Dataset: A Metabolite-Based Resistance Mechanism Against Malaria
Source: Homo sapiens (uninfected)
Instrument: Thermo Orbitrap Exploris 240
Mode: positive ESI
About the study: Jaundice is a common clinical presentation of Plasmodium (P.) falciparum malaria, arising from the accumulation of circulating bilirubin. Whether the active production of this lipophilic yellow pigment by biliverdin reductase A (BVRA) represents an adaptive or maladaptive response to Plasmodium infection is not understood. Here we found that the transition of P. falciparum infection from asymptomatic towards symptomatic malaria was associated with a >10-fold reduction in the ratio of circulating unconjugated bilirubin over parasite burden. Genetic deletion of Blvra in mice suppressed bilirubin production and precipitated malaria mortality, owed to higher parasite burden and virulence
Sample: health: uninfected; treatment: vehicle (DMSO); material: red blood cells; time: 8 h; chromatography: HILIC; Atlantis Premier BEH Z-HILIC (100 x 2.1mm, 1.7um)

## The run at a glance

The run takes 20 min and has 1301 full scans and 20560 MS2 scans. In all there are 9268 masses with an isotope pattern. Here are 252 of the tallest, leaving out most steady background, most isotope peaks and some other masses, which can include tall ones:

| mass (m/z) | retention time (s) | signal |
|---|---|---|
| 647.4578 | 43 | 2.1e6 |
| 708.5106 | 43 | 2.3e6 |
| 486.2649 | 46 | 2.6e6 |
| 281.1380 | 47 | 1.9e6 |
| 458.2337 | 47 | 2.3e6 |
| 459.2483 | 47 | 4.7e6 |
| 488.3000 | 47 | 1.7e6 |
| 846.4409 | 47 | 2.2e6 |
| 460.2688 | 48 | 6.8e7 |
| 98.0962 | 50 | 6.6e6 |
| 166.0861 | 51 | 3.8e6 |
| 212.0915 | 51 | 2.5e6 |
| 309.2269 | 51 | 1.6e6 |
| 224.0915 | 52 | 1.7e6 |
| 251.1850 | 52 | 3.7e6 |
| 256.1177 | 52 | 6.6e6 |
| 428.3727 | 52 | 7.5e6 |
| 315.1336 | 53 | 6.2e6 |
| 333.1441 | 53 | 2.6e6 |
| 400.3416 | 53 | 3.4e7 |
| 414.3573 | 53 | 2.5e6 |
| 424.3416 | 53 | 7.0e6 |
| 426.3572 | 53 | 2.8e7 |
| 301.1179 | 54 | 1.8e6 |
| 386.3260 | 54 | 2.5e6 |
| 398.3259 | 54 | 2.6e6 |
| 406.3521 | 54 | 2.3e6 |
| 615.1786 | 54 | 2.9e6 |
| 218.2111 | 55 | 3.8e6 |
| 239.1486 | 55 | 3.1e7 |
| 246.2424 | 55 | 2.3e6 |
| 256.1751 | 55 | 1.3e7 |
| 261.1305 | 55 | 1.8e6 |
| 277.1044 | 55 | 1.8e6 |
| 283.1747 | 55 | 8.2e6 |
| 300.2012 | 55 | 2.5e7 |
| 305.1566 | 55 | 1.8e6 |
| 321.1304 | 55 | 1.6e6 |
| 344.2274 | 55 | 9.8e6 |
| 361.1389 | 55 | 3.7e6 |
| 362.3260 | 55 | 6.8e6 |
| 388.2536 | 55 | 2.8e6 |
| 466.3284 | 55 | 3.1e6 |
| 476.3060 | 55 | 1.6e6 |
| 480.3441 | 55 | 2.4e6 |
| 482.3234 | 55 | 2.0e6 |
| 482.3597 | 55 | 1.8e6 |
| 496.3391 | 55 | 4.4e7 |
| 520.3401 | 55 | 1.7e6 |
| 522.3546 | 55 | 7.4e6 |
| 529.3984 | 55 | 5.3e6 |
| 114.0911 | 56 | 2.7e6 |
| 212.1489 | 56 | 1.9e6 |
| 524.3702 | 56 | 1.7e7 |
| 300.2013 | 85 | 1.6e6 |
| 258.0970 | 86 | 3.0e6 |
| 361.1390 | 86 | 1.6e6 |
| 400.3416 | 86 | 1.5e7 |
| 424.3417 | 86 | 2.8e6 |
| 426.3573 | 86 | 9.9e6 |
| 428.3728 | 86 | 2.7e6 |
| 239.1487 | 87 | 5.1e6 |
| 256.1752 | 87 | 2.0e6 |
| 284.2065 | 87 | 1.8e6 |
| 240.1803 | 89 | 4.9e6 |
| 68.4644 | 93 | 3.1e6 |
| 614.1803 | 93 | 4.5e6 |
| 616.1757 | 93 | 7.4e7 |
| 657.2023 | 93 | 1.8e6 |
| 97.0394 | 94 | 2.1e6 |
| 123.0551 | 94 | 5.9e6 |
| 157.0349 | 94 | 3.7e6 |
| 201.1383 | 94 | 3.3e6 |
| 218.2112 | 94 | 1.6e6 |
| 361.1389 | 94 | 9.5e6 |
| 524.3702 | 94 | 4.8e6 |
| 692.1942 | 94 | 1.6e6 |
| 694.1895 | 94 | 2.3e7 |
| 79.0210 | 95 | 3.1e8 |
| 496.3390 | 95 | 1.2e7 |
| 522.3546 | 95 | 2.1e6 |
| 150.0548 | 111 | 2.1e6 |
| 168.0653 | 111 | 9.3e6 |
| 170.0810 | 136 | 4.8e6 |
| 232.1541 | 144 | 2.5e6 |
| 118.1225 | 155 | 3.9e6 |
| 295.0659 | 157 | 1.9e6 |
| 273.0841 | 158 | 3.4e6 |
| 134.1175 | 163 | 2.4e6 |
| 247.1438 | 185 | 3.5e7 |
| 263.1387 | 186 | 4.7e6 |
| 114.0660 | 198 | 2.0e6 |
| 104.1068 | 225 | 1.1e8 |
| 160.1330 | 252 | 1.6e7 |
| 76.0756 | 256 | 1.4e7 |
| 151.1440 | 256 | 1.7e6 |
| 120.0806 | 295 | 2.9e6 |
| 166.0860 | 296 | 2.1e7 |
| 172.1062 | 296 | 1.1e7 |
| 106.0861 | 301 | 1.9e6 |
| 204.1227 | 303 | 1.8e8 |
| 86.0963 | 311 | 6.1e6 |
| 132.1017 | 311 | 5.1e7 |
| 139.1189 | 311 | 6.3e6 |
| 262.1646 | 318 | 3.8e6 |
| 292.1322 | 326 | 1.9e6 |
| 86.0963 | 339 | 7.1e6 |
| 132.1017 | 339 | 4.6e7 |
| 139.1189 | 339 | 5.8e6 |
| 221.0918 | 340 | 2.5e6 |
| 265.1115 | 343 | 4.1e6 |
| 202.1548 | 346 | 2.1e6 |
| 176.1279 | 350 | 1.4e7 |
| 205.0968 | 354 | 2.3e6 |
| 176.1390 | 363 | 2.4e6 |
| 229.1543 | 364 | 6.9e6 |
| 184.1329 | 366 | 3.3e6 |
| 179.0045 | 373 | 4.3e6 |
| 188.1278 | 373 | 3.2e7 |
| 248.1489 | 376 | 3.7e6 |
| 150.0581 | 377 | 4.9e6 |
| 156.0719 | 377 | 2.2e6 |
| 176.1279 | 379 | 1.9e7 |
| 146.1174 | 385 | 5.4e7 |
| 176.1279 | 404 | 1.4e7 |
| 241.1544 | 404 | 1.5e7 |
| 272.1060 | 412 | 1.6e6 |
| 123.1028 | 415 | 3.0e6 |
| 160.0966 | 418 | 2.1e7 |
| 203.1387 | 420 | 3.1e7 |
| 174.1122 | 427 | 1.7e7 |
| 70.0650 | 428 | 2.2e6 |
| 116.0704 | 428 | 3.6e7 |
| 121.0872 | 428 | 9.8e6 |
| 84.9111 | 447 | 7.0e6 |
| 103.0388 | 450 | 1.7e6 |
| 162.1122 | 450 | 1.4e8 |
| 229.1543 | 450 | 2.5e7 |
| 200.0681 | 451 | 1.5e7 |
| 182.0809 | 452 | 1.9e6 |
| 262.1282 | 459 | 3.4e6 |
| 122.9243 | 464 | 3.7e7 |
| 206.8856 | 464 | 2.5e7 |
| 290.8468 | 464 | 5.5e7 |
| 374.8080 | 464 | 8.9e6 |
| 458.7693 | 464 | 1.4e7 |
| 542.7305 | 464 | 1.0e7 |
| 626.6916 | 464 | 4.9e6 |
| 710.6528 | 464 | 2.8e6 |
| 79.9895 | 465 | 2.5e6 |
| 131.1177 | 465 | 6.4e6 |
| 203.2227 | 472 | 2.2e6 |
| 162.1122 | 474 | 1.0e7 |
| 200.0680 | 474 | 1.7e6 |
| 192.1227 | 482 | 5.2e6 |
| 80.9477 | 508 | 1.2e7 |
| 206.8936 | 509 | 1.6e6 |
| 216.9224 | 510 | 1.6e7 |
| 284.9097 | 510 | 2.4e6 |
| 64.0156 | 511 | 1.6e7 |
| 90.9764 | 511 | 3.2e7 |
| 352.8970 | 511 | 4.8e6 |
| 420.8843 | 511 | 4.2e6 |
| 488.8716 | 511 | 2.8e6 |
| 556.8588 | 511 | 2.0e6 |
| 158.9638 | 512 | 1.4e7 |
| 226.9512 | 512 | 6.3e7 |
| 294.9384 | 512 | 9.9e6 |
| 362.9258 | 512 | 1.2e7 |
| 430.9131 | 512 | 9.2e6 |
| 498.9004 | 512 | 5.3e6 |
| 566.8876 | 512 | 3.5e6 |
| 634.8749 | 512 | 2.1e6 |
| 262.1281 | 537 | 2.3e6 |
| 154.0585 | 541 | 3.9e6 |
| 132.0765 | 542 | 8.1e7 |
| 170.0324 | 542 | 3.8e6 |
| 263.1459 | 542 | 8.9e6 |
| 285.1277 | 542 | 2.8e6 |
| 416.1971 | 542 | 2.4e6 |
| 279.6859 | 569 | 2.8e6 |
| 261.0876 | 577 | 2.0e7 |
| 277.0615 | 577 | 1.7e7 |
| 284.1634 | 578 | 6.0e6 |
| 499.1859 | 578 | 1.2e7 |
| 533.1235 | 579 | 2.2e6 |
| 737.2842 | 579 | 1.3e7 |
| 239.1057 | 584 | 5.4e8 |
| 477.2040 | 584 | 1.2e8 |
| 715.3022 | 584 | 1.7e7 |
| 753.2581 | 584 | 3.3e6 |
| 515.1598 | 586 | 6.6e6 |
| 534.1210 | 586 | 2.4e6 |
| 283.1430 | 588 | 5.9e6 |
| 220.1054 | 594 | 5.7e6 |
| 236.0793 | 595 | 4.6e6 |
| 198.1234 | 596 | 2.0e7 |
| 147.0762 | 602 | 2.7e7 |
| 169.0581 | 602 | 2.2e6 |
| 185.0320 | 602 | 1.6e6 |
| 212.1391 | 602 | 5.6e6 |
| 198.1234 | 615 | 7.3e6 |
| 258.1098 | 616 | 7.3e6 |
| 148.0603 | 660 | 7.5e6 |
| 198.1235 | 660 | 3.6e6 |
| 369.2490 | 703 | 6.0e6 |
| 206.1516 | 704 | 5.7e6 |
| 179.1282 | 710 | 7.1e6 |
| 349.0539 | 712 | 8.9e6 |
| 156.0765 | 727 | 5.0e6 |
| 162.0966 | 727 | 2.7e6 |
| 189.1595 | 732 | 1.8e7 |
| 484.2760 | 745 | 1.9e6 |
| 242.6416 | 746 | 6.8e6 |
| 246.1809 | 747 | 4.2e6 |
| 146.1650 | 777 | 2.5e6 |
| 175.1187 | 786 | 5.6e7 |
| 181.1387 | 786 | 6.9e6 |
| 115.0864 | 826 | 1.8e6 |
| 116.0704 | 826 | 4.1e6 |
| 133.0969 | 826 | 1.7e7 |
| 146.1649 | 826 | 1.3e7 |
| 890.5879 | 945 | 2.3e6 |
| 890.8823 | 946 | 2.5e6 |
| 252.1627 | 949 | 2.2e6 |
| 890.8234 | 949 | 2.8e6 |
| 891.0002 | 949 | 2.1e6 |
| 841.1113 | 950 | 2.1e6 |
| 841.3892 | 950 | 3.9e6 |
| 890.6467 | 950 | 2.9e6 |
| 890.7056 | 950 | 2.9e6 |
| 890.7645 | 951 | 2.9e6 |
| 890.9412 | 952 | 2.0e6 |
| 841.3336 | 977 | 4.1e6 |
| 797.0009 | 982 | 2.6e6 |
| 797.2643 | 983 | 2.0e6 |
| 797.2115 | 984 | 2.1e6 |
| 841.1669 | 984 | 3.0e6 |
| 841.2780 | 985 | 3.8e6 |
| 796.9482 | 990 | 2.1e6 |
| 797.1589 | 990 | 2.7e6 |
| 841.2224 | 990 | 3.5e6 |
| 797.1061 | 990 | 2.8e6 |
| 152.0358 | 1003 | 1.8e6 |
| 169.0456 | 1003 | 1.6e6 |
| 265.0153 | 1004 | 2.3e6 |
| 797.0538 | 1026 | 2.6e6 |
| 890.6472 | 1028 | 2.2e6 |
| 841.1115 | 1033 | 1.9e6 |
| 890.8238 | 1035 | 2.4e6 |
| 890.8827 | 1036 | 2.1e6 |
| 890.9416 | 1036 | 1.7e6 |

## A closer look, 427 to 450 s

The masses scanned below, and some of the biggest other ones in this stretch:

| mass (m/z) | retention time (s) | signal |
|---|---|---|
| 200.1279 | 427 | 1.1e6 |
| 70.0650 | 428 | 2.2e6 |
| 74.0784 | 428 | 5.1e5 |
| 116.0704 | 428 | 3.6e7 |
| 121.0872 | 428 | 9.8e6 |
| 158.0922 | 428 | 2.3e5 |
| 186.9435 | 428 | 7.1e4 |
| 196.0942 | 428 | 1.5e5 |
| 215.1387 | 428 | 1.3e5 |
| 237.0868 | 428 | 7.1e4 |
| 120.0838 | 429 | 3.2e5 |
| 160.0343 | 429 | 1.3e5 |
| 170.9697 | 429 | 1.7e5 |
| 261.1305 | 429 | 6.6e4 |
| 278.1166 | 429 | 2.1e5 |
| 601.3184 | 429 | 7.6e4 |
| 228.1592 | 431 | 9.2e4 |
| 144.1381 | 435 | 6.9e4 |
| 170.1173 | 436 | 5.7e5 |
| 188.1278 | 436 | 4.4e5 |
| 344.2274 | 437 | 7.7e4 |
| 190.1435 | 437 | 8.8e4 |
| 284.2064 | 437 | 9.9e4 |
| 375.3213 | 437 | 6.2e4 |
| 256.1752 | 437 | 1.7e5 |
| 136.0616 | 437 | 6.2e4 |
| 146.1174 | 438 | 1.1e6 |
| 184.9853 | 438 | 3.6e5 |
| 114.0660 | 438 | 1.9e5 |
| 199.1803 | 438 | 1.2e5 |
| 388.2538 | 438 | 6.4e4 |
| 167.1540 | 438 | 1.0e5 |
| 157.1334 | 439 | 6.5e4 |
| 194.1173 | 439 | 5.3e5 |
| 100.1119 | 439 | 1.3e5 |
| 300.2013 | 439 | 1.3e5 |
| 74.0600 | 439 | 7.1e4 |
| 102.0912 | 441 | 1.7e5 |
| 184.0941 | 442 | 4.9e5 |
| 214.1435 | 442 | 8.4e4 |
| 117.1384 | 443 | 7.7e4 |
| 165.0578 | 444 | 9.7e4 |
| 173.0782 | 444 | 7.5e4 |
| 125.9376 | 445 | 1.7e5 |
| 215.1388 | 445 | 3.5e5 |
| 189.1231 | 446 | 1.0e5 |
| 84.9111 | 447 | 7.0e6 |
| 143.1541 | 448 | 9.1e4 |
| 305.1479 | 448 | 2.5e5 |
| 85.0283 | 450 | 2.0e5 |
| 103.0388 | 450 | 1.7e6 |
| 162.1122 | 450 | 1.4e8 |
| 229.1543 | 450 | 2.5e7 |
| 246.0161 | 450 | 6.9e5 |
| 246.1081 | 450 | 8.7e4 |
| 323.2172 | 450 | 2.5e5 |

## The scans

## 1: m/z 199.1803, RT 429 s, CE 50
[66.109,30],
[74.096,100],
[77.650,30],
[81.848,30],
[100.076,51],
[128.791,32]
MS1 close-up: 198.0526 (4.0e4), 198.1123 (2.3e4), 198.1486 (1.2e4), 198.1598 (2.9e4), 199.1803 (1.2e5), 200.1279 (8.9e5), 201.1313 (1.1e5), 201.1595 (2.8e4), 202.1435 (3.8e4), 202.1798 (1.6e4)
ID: C11H23N2O+; most likely C11H22N2O as [M+H]+. No structure assigned. (p = 0.89). Class: Organic carbonic acids and derivatives.
Chance of each structure for C11H22N2O [M+H]+:
0.21 3-cyclohexyl-1,1-diethylurea, CCN(CC)C(=O)NC1CCCCC1
0.79 other
Peak assignments:
m/z 100.076 C5H10NO+ (loss of C6H13N)
m/z 74.096 C4H12N+

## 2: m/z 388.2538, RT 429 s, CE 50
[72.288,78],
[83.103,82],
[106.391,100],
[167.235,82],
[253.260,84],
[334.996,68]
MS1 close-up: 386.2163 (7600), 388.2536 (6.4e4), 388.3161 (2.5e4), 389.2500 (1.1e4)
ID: Best ion formula, uncertain: C16H38NO9+. This scan alone may not settle the call. Much of the strong signal is not assigned to this ion.

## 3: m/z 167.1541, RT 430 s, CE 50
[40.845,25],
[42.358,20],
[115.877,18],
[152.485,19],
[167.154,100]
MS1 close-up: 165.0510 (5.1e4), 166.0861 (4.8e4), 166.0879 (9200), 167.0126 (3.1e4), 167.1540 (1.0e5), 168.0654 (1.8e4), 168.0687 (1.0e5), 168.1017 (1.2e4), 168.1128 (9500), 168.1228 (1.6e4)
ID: Best ion formula, uncertain: C10H19N2+. This ion alone may not settle the call.

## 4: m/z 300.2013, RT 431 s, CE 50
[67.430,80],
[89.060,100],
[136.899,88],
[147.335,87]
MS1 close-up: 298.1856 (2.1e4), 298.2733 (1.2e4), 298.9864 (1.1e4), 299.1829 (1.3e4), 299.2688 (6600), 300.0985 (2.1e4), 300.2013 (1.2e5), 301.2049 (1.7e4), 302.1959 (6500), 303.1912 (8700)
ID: Composition C12H30NO7+; not identified further. This ion alone may not settle the call. Much of the strong signal is not assigned to this ion.

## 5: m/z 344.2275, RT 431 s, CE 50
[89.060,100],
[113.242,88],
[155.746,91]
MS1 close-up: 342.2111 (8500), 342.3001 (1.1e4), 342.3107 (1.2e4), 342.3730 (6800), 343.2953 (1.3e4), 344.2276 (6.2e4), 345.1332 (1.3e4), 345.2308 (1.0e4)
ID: Best ion formula, uncertain: C14H34NO8+. This scan alone may not settle the call. Much of the strong signal is not assigned to this ion.

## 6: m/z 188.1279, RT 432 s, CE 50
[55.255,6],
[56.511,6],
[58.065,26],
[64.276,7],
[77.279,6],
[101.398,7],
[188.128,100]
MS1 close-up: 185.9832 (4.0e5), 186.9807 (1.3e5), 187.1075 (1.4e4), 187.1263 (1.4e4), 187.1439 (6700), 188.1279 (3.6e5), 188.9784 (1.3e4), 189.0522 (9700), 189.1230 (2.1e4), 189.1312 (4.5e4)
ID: Composition C9H18NO3+; not identified further. This scan alone may not settle the call.

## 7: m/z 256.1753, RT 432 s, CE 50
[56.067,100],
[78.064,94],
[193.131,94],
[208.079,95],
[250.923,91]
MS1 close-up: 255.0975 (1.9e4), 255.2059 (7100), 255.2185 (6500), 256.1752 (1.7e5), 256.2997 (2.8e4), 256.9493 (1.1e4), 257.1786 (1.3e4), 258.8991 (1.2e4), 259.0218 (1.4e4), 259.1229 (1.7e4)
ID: Composition C10H26NO6+; not identified further. This ion alone may not settle the call. Much of the strong signal is not assigned to this ion.

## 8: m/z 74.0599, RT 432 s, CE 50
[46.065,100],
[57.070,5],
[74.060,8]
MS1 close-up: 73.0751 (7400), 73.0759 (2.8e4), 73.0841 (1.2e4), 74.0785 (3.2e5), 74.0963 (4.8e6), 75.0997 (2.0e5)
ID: C3H8NO+; most likely C3H7NO as [M+H]+. No structure assigned. (p = 0.98) The spectrum may be mixed.
Chance of each structure for C3H7NO [M+H]+:
0.49 Dimethylformamide, CN(C)C=O
0.11 N-Methylacetamide, CNC(C)=O
0.40 other
Peak assignments:
m/z 74.060 precursor
m/z 46.065 C2H8N+ (loss of CO)

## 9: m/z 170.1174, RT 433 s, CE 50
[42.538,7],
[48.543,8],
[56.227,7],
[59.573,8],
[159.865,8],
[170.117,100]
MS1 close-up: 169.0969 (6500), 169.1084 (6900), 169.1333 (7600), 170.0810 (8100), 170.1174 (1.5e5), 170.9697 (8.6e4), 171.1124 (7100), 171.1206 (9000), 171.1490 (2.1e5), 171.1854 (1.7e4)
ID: Composition C9H16NO2+; not identified further. This scan alone may not settle the call.

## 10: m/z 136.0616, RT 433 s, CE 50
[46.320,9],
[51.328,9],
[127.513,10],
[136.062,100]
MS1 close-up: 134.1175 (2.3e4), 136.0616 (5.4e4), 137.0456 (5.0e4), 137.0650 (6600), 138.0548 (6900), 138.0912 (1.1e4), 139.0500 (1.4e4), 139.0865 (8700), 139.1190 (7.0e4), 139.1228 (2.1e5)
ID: Composition C5H6N5+; not identified further. This scan alone may not settle the call.

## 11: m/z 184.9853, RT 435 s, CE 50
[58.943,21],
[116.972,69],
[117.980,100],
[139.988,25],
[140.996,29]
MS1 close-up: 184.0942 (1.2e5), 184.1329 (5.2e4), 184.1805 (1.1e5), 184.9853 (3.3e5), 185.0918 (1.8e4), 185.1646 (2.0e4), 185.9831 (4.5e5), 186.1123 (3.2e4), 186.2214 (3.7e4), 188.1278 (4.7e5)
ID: Reads as inorganic or metal-containing ion. (p = 0.80)

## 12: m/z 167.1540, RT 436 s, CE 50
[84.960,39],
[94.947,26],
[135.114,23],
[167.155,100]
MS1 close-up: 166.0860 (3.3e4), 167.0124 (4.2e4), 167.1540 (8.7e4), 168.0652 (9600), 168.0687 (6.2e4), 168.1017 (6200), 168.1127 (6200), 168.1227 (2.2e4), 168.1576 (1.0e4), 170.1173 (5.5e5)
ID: Best ion formula, uncertain: C10H19N2+. This ion alone may not settle the call.

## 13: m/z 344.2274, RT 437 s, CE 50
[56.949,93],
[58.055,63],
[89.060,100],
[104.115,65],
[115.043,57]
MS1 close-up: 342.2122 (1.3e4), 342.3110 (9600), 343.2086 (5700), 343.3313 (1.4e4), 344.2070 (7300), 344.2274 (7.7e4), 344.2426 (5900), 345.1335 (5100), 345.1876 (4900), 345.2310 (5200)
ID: Likely heptaethylene glycol, OCCOCCOCCOCCOCCOCCOCCO (C14H30O8, [M+NH4]+). Much of the strong signal is not assigned to this ion.

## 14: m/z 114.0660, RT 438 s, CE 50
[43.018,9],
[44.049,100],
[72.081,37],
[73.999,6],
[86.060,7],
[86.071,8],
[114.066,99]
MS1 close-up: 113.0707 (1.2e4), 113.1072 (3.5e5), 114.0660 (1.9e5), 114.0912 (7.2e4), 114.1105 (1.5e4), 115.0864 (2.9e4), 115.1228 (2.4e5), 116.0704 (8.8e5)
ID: Likely Creatinine, CN1CC(=O)NC1=N (C4H7N3O, [M+H]+). (p = 0.87). Class: Carboxylic acids and derivatives.
Chance of each structure for C4H7N3O [M+H]+:
0.87 Creatinine, CN1CC(=O)NC1=N
0.13 other
Peak assignments:
m/z 114.066 precursor
m/z 86.071 C3H8N3+ (loss of CO)
m/z 44.049 C2H6N+ (loss of C2H2N2O)
m/z 43.018 C2H3O+ (loss of C2H5N3)

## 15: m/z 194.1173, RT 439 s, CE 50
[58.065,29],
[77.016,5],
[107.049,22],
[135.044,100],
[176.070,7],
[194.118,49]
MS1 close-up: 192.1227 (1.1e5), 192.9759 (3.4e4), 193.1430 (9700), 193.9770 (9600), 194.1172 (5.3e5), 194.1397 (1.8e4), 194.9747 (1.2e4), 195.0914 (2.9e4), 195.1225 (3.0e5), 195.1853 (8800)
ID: Precursor loses C3H9N to 135.044. Small ions: 107.049 C7H7O+, 58.065 C3H8N+. No confident formula. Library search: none.

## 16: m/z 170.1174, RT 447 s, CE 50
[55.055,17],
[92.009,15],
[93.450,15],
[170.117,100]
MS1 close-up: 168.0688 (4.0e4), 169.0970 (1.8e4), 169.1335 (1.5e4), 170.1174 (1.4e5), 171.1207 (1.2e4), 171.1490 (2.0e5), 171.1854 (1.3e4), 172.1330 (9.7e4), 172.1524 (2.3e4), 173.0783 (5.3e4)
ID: Composition C9H16NO2+; not identified further. This scan alone may not settle the call.

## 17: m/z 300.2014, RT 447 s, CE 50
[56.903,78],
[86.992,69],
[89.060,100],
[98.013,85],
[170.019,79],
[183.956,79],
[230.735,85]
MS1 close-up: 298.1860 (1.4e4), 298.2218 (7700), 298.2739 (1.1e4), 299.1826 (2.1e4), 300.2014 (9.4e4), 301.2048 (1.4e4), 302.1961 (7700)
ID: Best ion formula, uncertain: C12H30NO7+. This ion alone may not settle the call. Much of the strong signal is not assigned to this ion.

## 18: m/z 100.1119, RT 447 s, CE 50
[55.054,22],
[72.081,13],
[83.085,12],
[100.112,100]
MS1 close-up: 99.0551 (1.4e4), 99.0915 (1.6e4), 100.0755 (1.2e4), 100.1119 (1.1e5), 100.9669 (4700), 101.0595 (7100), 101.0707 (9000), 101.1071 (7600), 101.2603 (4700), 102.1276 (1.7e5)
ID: C6H14N+; most likely C6H13N as [M+H]+. No structure assigned. (p = 0.88). Class: Organonitrogen compounds.
Chance of each structure for C6H13N [M+H]+:
0.12 Cyclohexylamine, NC1CCCCC1
0.04 2,2,3,3-tetramethylaziridine, CC1(C)NC1(C)C
0.84 other
Peak assignments:
m/z 100.112 precursor
m/z 83.085 C6H11+ (loss of NH3)
m/z 72.081 C4H10N+ (loss of C2H4)
m/z 55.054 C4H7+ (loss of C2H7N)

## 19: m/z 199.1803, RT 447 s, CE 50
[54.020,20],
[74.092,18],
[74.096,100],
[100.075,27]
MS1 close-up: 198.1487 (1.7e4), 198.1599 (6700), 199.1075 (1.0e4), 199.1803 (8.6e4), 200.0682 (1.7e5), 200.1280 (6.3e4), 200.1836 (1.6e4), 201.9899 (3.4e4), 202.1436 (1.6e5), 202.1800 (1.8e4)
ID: Best ion formula, uncertain: C11H23N2O+. (p = 0.51).
Chance of each structure for C11H22N2O [M+H]+:
0.28 3-cyclohexyl-1,1-diethylurea, CCN(CC)C(=O)NC1CCCCC1
0.72 other
Peak assignments:
m/z 100.075 C5H10NO+ (loss of C6H13N)
m/z 74.096 C4H12N+

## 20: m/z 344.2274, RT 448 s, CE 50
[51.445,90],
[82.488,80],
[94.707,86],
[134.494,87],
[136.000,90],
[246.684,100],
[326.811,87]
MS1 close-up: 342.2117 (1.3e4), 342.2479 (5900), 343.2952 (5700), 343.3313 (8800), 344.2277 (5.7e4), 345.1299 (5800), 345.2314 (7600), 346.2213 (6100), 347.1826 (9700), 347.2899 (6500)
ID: Best ion formula, uncertain: C14H34NO8+. This scan alone may not settle the call. Much of the strong signal is not assigned to this ion.

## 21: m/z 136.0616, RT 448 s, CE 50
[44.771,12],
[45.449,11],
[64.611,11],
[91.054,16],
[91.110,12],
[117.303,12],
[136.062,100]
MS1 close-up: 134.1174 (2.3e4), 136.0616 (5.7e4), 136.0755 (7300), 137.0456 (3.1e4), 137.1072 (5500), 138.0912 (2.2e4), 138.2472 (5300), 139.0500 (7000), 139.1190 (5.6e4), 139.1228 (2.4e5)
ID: Composition C5H6N5+; not identified further. This scan alone may not settle the call.

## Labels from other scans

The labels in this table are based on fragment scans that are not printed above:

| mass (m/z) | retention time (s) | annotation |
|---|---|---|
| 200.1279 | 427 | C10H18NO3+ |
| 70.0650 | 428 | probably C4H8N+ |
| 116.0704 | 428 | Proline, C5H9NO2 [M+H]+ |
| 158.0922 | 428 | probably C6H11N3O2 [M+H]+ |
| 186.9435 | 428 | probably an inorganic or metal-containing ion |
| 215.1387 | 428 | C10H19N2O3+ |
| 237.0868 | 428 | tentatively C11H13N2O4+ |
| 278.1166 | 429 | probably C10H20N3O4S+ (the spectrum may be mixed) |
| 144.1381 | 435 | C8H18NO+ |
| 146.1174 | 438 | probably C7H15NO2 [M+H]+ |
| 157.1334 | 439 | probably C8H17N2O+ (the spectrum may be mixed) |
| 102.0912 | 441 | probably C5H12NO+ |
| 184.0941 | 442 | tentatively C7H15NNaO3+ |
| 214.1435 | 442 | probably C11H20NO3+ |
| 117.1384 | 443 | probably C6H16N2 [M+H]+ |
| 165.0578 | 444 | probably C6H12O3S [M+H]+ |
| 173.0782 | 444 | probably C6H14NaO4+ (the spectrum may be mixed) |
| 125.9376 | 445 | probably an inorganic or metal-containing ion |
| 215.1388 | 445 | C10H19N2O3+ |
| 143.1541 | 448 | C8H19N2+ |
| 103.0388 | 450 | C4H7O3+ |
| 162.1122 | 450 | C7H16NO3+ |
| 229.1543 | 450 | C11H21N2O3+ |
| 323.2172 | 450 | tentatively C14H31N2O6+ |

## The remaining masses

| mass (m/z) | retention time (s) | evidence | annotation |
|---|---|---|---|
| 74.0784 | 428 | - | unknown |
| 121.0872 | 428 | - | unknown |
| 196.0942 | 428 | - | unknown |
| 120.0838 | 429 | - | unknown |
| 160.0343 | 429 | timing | probably [M+2Na-H]+ of the molecule that gives 116.0704 (Proline) |
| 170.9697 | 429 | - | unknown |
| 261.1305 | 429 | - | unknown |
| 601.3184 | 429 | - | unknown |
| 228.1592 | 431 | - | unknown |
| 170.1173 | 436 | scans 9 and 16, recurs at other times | probably C9H16NO2+ (perhaps background, or a peak's tail) |
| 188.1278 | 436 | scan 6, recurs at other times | probably C9H18NO3+ (perhaps background, or a peak's tail) |
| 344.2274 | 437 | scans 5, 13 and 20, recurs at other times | likely heptaethylene glycol, C14H30O8 [M+NH4]+ (the spectrum may be mixed), usually a lab contaminant (perhaps background, or a peak's tail) |
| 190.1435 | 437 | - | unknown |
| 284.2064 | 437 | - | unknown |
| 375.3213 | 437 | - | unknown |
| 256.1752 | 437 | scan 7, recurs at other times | probably C10H26NO6+ (the spectrum may be mixed) (perhaps background, or a peak's tail) |
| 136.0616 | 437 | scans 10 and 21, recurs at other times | probably C5H6N5+ (perhaps background, or a peak's tail) |
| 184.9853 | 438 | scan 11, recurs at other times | probably an inorganic or metal-containing ion (perhaps background, or a peak's tail) |
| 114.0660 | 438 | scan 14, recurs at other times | likely Creatinine, C4H7N3O [M+H]+ (perhaps background, or a peak's tail) |
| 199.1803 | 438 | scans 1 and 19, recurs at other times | probably C11H22N2O [M+H]+ (perhaps background, or a peak's tail) |
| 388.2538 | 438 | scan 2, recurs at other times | tentatively C16H38NO9+ (the spectrum may be mixed) (perhaps background, or a peak's tail) |
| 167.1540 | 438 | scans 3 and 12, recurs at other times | tentatively C10H19N2+ (perhaps background, or a peak's tail) |
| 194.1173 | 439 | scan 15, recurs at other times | unknown (perhaps background, or a peak's tail) |
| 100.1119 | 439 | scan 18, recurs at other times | probably C6H13N [M+H]+ (perhaps background, or a peak's tail) |
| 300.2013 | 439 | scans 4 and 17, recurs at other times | probably C12H30NO7+ (the spectrum may be mixed) (perhaps background, or a peak's tail) |
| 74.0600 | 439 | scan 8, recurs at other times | probably C3H7NO [M+H]+ (the spectrum may be mixed) (perhaps background, or a peak's tail) |
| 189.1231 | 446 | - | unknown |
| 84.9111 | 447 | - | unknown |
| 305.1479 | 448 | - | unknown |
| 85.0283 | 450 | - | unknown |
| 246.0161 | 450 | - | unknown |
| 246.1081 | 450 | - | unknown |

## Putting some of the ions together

- At 428 s, 2 masses probably come from one molecule, Proline (C5H9NO2): 116.0704 [M+H]+ and 160.0343 [M+2Na-H]+.